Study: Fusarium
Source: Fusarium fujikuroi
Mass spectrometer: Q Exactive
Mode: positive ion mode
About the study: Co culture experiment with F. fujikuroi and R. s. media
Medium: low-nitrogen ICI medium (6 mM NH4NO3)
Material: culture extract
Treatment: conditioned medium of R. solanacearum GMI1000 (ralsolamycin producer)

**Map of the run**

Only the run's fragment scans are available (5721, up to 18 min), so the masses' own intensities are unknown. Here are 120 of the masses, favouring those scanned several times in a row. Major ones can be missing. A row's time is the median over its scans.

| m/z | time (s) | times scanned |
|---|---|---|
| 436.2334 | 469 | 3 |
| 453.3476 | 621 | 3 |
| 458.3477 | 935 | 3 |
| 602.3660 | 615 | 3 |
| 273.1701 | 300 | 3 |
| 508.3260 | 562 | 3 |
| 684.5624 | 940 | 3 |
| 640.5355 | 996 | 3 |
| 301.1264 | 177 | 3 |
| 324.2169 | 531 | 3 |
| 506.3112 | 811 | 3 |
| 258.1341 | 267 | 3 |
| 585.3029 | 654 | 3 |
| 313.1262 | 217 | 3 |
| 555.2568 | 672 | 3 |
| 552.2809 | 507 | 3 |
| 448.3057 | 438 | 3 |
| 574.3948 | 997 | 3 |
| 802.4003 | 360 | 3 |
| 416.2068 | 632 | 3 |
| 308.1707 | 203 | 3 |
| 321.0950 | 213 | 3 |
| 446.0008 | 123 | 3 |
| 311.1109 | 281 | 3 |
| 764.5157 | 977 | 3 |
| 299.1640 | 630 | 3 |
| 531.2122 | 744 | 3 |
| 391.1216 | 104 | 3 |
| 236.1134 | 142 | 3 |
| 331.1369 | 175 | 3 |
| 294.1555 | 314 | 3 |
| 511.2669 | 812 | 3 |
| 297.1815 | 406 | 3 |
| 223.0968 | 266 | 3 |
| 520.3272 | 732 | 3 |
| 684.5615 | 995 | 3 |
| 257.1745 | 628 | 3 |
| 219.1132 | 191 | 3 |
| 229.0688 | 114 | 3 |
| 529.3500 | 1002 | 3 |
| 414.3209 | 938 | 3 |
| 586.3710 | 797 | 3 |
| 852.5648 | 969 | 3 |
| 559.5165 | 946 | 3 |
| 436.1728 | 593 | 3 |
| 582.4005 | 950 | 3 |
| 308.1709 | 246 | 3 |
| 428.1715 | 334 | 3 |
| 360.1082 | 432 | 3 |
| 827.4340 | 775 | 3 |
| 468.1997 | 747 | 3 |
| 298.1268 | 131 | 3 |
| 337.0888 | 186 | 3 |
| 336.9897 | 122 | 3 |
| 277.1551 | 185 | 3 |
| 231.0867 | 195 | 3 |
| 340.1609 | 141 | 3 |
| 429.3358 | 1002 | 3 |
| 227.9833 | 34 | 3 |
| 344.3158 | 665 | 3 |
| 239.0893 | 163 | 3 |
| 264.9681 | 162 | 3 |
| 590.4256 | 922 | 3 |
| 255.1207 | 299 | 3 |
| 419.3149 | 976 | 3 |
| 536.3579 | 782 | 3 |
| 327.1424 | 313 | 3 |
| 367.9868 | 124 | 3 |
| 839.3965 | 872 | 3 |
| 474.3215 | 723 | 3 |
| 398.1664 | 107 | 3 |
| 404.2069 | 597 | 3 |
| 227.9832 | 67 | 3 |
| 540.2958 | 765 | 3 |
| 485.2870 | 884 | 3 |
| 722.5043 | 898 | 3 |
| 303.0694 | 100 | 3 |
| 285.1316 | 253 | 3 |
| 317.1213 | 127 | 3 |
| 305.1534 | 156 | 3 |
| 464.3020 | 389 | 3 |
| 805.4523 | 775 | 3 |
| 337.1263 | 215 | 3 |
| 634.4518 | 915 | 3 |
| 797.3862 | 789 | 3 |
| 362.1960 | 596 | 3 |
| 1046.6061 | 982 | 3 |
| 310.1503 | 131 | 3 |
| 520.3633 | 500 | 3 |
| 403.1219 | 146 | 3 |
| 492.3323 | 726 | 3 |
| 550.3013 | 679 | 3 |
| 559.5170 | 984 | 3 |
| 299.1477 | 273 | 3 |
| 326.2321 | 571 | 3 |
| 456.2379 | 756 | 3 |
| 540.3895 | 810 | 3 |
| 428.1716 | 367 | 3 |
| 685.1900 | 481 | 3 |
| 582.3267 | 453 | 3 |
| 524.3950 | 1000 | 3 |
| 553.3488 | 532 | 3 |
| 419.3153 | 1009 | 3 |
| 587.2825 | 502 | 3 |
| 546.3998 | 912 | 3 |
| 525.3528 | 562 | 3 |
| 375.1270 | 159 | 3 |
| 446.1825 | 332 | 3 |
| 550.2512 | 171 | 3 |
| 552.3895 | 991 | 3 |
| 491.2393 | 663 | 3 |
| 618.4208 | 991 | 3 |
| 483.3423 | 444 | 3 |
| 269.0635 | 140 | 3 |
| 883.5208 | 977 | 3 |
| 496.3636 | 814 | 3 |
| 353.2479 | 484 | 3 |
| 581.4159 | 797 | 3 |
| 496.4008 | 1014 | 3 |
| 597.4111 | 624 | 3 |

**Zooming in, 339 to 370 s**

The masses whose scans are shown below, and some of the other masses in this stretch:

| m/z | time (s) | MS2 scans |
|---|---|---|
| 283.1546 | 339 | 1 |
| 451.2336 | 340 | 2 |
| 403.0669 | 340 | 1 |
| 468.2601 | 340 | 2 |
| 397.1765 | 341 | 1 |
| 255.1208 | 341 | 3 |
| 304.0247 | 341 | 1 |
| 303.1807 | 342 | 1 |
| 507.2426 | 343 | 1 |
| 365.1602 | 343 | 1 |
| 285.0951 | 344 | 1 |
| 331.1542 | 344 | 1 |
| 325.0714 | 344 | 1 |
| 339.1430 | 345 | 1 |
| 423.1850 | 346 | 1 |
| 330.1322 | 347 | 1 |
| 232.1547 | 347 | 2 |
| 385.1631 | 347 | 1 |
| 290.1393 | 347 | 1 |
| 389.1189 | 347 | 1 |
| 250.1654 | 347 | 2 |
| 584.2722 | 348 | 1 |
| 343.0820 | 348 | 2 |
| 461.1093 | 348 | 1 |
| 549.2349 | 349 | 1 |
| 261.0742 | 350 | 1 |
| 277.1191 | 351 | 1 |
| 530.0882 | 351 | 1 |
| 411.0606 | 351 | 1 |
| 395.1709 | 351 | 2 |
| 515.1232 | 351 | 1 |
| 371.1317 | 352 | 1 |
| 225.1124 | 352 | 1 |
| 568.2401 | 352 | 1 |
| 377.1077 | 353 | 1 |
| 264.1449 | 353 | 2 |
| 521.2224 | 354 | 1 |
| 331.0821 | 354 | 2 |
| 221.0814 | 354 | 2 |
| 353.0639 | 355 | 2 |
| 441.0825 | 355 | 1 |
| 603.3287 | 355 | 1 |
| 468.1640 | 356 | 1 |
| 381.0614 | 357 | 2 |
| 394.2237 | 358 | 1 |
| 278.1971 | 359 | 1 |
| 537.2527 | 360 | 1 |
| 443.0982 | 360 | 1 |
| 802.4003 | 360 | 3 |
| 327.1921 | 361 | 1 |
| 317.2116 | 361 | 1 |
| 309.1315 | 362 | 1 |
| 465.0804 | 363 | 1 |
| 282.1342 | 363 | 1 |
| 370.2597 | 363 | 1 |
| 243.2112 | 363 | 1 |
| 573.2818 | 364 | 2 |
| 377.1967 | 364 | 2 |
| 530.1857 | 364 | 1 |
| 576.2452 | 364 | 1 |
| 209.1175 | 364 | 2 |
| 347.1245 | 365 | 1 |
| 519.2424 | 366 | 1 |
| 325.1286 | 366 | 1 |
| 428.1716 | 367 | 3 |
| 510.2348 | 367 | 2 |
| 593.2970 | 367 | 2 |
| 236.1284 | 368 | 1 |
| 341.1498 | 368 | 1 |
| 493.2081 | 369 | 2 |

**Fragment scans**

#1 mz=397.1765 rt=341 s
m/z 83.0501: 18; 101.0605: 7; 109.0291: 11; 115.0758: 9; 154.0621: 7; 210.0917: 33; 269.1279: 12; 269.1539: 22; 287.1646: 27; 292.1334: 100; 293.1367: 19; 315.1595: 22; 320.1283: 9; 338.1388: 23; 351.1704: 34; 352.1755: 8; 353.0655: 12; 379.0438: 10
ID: Tentative formulas, best first: C22H25N2O5+ 0.77. Top candidate: [M+H]+ of C22H24N2O5. Under C22H25N2O5+: assigned product ions: 351.1704 C21H23N2O3+, 338.1388 C20H20NO4+, 320.1283 C20H18NO3+, 315.1595 C19H23O4+, 292.1334 C19H18NO2+, 287.1646 C18H23O3+, 269.1539 C18H21O2+, 269.1279 C16H17N2O2+, 210.0917 C14H12NO+, 115.0758 C6H11O2+, 109.0291 C6H5O2+, 101.0605 C5H9O2+, 83.0501 C5H7O+.

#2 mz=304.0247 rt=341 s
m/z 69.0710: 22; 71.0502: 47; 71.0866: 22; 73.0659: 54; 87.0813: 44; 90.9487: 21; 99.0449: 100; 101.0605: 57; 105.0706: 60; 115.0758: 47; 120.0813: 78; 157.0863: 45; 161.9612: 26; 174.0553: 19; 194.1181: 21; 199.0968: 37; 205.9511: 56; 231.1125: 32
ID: Fragments with one fitting formula: 101.0605 C5H9O2+, 99.0449 C5H7O2+, 87.0813 C5H11O+.

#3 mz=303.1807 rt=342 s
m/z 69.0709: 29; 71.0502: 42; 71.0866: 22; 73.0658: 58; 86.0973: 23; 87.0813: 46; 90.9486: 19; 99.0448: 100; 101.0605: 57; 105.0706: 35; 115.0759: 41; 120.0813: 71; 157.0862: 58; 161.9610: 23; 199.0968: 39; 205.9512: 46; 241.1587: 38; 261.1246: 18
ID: Fragments with one fitting formula: 120.0813 C8H10N+, 115.0759 C6H11O2+, 101.0605 C5H9O2+, 99.0448 C5H7O2+, 87.0813 C5H11O+, 86.0973 C5H12N+, 73.0658 C4H9O+. Often a marker: 120.0813 (phenylalanine immonium), 86.0973 (leucine or isoleucine immonium); isomers are possible.

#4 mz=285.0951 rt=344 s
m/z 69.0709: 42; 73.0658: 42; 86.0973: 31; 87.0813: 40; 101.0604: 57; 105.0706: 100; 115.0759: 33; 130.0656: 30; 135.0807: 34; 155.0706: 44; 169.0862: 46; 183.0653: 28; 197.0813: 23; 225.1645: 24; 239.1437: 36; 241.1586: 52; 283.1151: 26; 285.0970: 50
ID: Fragments with one fitting formula: 130.0656 C9H8N+, 115.0759 C6H11O2+, 105.0706 C8H9+, 101.0604 C5H9O2+, 87.0813 C5H11O+, 73.0658 C4H9O+. Often a marker: 130.0656 (indole methylene); isomers are possible.

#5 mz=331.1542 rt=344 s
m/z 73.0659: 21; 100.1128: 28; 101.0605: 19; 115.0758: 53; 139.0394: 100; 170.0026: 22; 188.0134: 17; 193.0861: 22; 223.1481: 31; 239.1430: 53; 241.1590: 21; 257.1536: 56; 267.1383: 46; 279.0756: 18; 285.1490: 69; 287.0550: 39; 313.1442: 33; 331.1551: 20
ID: The ion is C19H23O5+. (p = 0.99).
Peak formulas, by exact mass:
  73.0659 C4H9O+
  101.0605 C5H9O2+
  115.0758 C6H11O2+
  139.0394 C7H7O3+
  193.0861 C11H13O3+
  223.1481 C17H19+
  239.1430 C17H19O+
  241.1590 C17H21O+
  257.1536 C17H21O2+
  267.1383 C18H19O2+
  285.1490 C18H21O3+
  313.1442 C19H21O4+
  331.1551 C19H23O5+ (precursor)

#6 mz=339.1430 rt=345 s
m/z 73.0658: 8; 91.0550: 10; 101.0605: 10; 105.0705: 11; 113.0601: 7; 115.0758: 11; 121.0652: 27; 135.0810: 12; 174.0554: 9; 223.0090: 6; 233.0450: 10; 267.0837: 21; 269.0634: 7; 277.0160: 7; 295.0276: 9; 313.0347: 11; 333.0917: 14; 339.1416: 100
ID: Fragments with one fitting formula: 135.0810 C9H11O+, 121.0652 C8H9O+, 115.0758 C6H11O2+, 113.0601 C6H9O2+, 105.0705 C8H9+, 101.0605 C5H9O2+, 91.0550 C7H7+. Often a marker: 91.0550 (benzyl or tropylium); isomers are possible.

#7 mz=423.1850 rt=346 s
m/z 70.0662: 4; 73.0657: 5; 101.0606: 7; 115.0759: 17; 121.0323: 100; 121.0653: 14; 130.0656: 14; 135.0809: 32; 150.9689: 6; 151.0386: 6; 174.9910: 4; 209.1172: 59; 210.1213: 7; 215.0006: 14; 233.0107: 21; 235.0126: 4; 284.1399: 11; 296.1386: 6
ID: Fragments with one fitting formula: 135.0809 C9H11O+, 130.0656 C9H8N+, 121.0653 C8H9O+, 115.0759 C6H11O2+, 101.0606 C5H9O2+, 73.0657 C4H9O+.

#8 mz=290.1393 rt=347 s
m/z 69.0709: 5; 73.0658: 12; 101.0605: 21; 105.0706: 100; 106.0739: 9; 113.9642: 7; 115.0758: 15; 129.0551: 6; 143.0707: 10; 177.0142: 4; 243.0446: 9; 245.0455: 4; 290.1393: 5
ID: Tentative composition C16H20NO4+. (p = 0.53).
Peak formulas, by exact mass:
  69.0709 C5H9+
  73.0658 C4H9O+
  101.0605 C5H9O2+
  105.0706 C8H9+
  115.0758 C6H11O2+
  129.0551 C6H9O3+
  143.0707 C7H11O3+
  290.1393 C16H20NO4+ (precursor)

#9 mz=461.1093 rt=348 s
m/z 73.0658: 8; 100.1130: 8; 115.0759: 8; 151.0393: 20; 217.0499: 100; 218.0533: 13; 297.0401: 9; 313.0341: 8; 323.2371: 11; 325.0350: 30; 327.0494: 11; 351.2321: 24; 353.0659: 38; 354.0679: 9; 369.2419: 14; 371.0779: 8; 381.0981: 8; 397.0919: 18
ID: Fragments with one fitting formula: 115.0759 C6H11O2+, 100.1130 C6H14N+, 73.0658 C4H9O+.

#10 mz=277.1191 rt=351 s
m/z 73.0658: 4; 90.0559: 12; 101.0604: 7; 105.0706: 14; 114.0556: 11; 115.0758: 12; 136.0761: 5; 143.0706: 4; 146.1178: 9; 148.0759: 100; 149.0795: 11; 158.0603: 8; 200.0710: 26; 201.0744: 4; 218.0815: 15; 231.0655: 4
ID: Tentative composition C14H17N2O4+. (p = 0.67).
Peak formulas, by exact mass:
  73.0658 C4H9O+
  90.0559 C3H8NO2+
  101.0604 C5H9O2+
  105.0706 C8H9+
  114.0556 C5H8NO2+
  115.0758 C6H11O2+
  136.0761 C8H10NO+
  143.0706 C7H11O3+
  148.0759 C9H10NO+
  158.0603 C10H8NO+
  200.0710 C12H10NO2+
  218.0815 C12H12NO3+
  231.0655 C13H11O4+

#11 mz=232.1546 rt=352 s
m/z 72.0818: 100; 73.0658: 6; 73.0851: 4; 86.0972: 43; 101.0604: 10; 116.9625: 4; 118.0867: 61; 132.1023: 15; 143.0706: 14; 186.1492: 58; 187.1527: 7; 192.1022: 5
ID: The ion is C11H22NO4+. (p = 1.00). Class: Carboxylic acids and derivatives.
Peak formulas, by exact mass:
  72.0818 C4H10N+
  73.0658 C4H9O+
  86.0972 C5H12N+
  101.0604 C5H9O2+
  118.0867 C5H12NO2+
  132.1023 C6H14NO2+
  143.0706 C7H11O3+
  186.1492 C10H20NO2+

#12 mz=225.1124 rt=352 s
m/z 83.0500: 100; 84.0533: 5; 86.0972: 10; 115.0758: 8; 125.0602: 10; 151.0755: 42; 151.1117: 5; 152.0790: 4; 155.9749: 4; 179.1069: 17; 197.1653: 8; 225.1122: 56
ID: Likely formula C12H16O4 ([M+H]+, ion C12H17O4+). (p = 0.91).
Peak formulas, by exact mass:
  83.0500 C5H7O+
  115.0758 C6H11O2+
  125.0602 C7H9O2+
  151.0755 C9H11O2+
  151.1117 C10H15O+
  179.1069 C11H15O2+
  225.1122 C12H17O4+ (precursor)

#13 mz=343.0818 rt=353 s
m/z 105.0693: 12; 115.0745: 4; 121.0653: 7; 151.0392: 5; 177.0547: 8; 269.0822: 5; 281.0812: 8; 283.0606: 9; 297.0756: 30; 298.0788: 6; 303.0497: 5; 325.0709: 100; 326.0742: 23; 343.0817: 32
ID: Ion C18H15O7+; neutral C18H14O7, RDBE 12; structure open.
Peak formulas, by exact mass:
  105.0693 C8H9+
  121.0653 C8H9O+
  151.0392 C8H7O3+
  177.0547 C10H9O3+
  269.0822 C16H13O4+
  281.0812 C17H13O4+
  283.0606 C16H11O5+
  297.0756 C17H13O5+
  303.0497 C15H11O7+
  325.0709 C18H13O6+
  343.0817 C18H15O7+ (precursor)

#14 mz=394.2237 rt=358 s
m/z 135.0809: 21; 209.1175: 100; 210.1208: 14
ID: C21H28O6, seen as [M+NH4]+; assigned to Bisphenol A bis(2,3-dihydroxypropyl) ether, CC(C)(c1ccc(OCC(O)CO)cc1)c1ccc(OCC(O)CO)cc1. (p = 0.90). Class: Benzene and substituted derivatives.
Ranked candidates for C21H28O6 [M+NH4]+:
  Bisphenol A bis(2,3-dihydroxypropyl) ether, CC(C)(c1ccc(OCC(O)CO)cc1)c1ccc(OCC(O)CO)cc1 0.90
  other 0.10
Peak formulas, by exact mass:
  135.0809 C9H11O+
  209.1175 C12H17O3+ (*C(C)(C)c1ccc(OCC(O)CO)cc1)

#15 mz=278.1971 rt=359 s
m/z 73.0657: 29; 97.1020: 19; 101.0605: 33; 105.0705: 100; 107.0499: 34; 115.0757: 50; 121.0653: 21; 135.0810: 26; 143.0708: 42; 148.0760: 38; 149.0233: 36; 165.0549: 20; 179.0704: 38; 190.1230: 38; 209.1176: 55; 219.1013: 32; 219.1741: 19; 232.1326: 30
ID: Tentative formulas, best first: C13H28NO5+ 0.28. Fragments with one fitting formula: 115.0757 C6H11O2+, 101.0605 C5H9O2+, 97.1020 C7H13+, 73.0657 C4H9O+.

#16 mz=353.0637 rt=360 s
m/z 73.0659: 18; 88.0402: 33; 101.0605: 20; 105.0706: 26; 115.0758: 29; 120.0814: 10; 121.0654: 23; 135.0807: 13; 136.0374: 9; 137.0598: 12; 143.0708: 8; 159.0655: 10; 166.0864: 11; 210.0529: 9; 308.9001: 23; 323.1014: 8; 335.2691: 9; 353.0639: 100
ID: Fragments with one fitting formula: 143.0708 C7H11O3+, 135.0807 C9H11O+, 121.0654 C8H9O+, 120.0814 C8H10N+, 115.0758 C6H11O2+, 105.0706 C8H9+, 101.0605 C5H9O2+, 88.0402 C3H6NO2+. Often a marker: 120.0814 (phenylalanine immonium); isomers are possible.

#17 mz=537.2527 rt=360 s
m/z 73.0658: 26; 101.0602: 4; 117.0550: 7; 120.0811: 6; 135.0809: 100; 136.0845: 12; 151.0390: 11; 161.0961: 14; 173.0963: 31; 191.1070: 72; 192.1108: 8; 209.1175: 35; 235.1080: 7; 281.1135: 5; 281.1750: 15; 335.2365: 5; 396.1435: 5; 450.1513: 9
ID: Fragments with one fitting formula: 135.0809 C9H11O+, 120.0811 C8H10N+, 117.0550 C5H9O3+.

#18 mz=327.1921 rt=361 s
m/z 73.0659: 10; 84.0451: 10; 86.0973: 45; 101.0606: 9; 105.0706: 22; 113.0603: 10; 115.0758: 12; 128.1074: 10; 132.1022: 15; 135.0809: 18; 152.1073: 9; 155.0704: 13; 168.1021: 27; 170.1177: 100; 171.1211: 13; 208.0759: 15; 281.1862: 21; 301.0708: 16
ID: Tentative formulas, best first: C16H27N2O5+ 0.63. Top candidate: [M+H]+ of C16H26N2O5. Under C16H27N2O5+: fragment formulas: 281.1862 C15H25N2O3+, 170.1177 C9H16NO2+, 168.1021 C9H14NO2+, 155.0704 C8H11O3+, 152.1073 C9H14NO+, 135.0809 C9H11O+, 132.1022 C6H14NO2+, 128.1074 C7H14NO+, 115.0758 C6H11O2+, 113.0603 C6H9O2+, 105.0706 C8H9+, 101.0606 C5H9O2+, 86.0973 C5H12N+, 84.0451 C4H6NO+, 73.0659 C4H9O+.

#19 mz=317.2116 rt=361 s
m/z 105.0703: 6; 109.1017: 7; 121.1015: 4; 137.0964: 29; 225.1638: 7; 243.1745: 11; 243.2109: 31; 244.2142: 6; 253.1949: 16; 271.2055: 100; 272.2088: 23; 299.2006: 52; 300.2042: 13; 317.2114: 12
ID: The ion is C20H29O3+. (p = 0.99).
Peak formulas, by exact mass:
  105.0703 C8H9+
  109.1017 C8H13+
  121.1015 C9H13+
  137.0964 C9H13O+
  225.1638 C17H21+
  243.1745 C17H23O+
  243.2109 C18H27+
  253.1949 C19H25+
  271.2055 C19H27O+
  299.2006 C20H27O2+
  317.2114 C20H29O3+ (precursor)

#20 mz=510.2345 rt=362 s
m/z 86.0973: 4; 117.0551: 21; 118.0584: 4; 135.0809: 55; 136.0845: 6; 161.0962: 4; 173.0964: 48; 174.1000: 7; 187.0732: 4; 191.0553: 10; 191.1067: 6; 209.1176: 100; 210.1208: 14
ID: Likely formula C25H32O10 ([M+NH4]+, ion C25H36NO10+). (p = 0.92).
Peak formulas, by exact mass:
  117.0551 C5H9O3+
  135.0809 C9H11O+
  161.0962 C11H13O+
  173.0964 C12H13O+
  191.0553 C7H11O6+
  191.1067 C12H15O2+
  209.1176 C12H17O3+

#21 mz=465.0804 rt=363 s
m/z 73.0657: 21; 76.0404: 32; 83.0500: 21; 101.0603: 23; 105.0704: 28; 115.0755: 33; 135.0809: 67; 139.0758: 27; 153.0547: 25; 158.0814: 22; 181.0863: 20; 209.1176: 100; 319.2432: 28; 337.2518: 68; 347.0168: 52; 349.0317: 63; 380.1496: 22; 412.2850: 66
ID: Tentative composition C24H22BrN2O3+. (p = 0.58).
Ranked candidates for C24H21BrN2O3 [M+H]+:
  COc1ccc(C2Oc3ccc(Br)cc3C3CC(c4ccccc4)=NN32)cc1OC 0.20
  other 0.80
Peak formulas, by exact mass:
  73.0657 C4H9O+
  76.0404 C2H6NO2+
  83.0500 C5H7O+
  101.0603 C5H9O2+
  105.0704 C8H9+
  115.0755 C6H11O2+
  135.0809 C9H11O+
  139.0758 C8H11O2+
  153.0547 C8H9O3+
  158.0814 C7H12NO3+
  181.0863 C10H13O3+
  209.1176 C12H17O3+
  347.0168 C16H14BrNO3+•
  349.0317 C16H16BrNO3+•

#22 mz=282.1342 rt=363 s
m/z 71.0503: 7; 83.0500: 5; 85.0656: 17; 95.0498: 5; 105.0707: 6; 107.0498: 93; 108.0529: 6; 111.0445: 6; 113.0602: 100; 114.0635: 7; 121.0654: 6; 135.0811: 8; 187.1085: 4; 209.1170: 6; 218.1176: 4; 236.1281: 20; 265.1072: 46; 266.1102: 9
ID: Tentative composition C14H20NO5+. (p = 0.65).
Peak formulas, by exact mass:
  71.0503 C4H7O+
  83.0500 C5H7O+
  85.0656 C5H9O+
  95.0498 C6H7O+
  105.0707 C8H9+
  107.0498 C7H7O+
  111.0445 C6H7O2+
  113.0602 C6H9O2+
  121.0654 C8H9O+
  135.0811 C9H11O+
  209.1170 C12H17O3+
  218.1176 C13H16NO2+
  236.1281 C13H18NO3+
  265.1072 C14H17O5+

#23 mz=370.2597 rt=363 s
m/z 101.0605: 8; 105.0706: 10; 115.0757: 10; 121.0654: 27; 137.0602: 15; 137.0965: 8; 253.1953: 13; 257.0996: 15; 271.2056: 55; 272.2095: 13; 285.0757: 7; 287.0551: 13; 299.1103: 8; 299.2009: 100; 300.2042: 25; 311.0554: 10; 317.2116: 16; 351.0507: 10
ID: Likely formula C20H32O5 ([M+NH4]+, ion C20H36NO5+). (p = 0.95).
Peak formulas, by exact mass:
  101.0605 C5H9O2+
  105.0706 C8H9+
  115.0757 C6H11O2+
  121.0654 C8H9O+
  137.0602 C8H9O2+
  137.0965 C9H13O+
  253.1953 C19H25+
  271.2056 C19H27O+
  299.2009 C20H27O2+
  317.2116 C20H29O3+

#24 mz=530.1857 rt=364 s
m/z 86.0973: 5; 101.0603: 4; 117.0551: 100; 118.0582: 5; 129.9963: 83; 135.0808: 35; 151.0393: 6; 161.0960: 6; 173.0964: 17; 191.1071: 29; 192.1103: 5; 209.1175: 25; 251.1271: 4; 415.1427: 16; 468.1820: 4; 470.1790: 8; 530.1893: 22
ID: Fragments with one fitting formula: 135.0808 C9H11O+, 117.0551 C5H9O3+.

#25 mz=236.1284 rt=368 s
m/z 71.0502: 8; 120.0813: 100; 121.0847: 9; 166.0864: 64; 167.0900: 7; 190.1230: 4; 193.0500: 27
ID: [M+H]+, C13H17NO3, CCCC(=O)NC(Cc1ccccc1)C(=O)O, Phe-C4:0 [level 2].
Peak formulas, by exact mass:
  71.0502 C4H7O+ (*C(=O)CCC)
  120.0813 C8H10N+ phenylalanine immonium
  166.0864 C9H12NO2+ (*NC(Cc1ccccc1)C(=O)O)
  190.1230 C12H16NO+

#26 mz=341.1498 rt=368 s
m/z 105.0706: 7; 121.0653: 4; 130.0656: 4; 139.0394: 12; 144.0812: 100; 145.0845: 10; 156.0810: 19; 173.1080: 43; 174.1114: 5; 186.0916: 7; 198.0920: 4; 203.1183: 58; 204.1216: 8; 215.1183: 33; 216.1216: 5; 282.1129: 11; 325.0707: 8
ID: Likely formula C19H20N2O4 ([M+H]+, ion C19H21N2O4+). (p = 0.98). Class: Indoles and derivatives.
Peak formulas, by exact mass:
  105.0706 C8H9+
  121.0653 C8H9O+
  130.0656 C9H8N+
  139.0394 C7H7O3+
  144.0812 C10H10N+
  156.0810 C11H10N+
  173.1080 C11H13N2+
  186.0916 C12H12NO+
  198.0920 C13H12NO+
  203.1183 C12H15N2O+
  215.1183 C13H15N2O+
  282.1129 C17H16NO3+

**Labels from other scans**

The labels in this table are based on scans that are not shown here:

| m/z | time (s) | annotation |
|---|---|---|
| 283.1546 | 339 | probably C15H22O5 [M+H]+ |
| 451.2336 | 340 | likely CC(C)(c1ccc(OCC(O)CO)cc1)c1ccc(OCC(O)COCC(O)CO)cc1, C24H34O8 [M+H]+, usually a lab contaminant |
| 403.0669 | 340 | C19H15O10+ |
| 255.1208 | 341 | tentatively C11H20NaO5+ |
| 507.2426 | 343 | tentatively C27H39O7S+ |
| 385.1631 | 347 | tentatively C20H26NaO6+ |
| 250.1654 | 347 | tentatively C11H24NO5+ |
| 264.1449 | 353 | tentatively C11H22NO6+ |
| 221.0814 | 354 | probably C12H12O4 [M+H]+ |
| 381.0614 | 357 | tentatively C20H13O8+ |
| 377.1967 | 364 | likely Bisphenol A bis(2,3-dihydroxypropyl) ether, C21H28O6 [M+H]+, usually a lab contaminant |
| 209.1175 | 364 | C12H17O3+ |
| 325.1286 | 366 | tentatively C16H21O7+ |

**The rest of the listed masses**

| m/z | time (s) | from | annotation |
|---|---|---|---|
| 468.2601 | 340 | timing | probably [M+NH4]+ of the molecule that gives 451.2336 (C24H34O8), usually a lab contaminant |
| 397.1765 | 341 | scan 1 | unlabelled |
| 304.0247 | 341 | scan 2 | unlabelled |
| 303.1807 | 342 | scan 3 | unlabelled |
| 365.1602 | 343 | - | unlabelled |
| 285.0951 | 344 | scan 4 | unlabelled |
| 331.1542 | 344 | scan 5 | C19H23O5+ |
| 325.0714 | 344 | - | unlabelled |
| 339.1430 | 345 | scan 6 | unlabelled |
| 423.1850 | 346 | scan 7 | unlabelled |
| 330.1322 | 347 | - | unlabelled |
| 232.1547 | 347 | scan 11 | C11H22NO4+ |
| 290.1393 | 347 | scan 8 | tentatively C16H20NO4+ |
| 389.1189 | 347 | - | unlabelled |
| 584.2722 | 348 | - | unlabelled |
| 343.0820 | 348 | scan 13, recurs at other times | C18H15O7+ (perhaps background, or a peak's tail) |
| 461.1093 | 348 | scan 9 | unlabelled |
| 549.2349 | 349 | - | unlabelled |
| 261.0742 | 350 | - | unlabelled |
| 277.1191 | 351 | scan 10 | tentatively C14H17N2O4+ |
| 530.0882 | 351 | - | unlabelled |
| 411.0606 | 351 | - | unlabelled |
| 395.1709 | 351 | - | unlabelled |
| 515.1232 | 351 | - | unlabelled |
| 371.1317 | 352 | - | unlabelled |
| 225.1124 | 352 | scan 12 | probably C12H16O4 [M+H]+ |
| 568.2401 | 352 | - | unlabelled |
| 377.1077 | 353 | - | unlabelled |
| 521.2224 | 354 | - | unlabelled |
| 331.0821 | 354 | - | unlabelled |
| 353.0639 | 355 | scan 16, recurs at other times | unlabelled (perhaps background, or a peak's tail) |
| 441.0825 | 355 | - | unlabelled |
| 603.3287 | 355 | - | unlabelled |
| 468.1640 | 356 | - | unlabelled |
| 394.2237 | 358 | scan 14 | Bisphenol A bis(2,3-dihydroxypropyl) ether, C21H28O6 [M+NH4]+, usually a lab contaminant |
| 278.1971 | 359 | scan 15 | unlabelled |
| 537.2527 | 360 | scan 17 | unlabelled |
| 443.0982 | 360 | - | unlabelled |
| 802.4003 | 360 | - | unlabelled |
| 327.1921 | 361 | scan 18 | unlabelled |
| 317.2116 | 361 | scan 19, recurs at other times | C20H29O3+ (perhaps background, or a peak's tail) |
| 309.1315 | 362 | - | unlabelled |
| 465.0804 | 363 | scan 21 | tentatively C24H22BrN2O3+ |
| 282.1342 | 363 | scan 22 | tentatively C14H20NO5+ |
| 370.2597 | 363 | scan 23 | probably C20H32O5 [M+NH4]+ |
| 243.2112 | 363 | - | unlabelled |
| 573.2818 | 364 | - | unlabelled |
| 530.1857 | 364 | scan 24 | unlabelled |
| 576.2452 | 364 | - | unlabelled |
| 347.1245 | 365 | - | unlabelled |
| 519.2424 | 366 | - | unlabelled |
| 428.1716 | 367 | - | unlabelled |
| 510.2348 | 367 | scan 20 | probably C25H32O10 [M+NH4]+ |
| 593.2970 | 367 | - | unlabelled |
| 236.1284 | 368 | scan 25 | putatively Phe-C4:0, C13H17NO3 [M+H]+ |
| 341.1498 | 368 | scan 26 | probably C19H20N2O4 [M+H]+ |
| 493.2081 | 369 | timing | probably [M+H]+ of the molecule that gives 510.2348 (C25H32O10) |

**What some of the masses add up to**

- At 340 s, 2 masses probably come from one molecule, likely CC(C)(c1ccc(OCC(O)CO)cc1)c1ccc(OCC(O)COCC(O)CO)cc1 (C24H34O8), usually a lab contaminant: 451.2336 [M+H]+ and 468.2601 [M+NH4]+.
- At 367 s, 2 masses probably come from one molecule, C25H32O10: 510.2348 [M+NH4]+ and 493.2081 [M+H]+.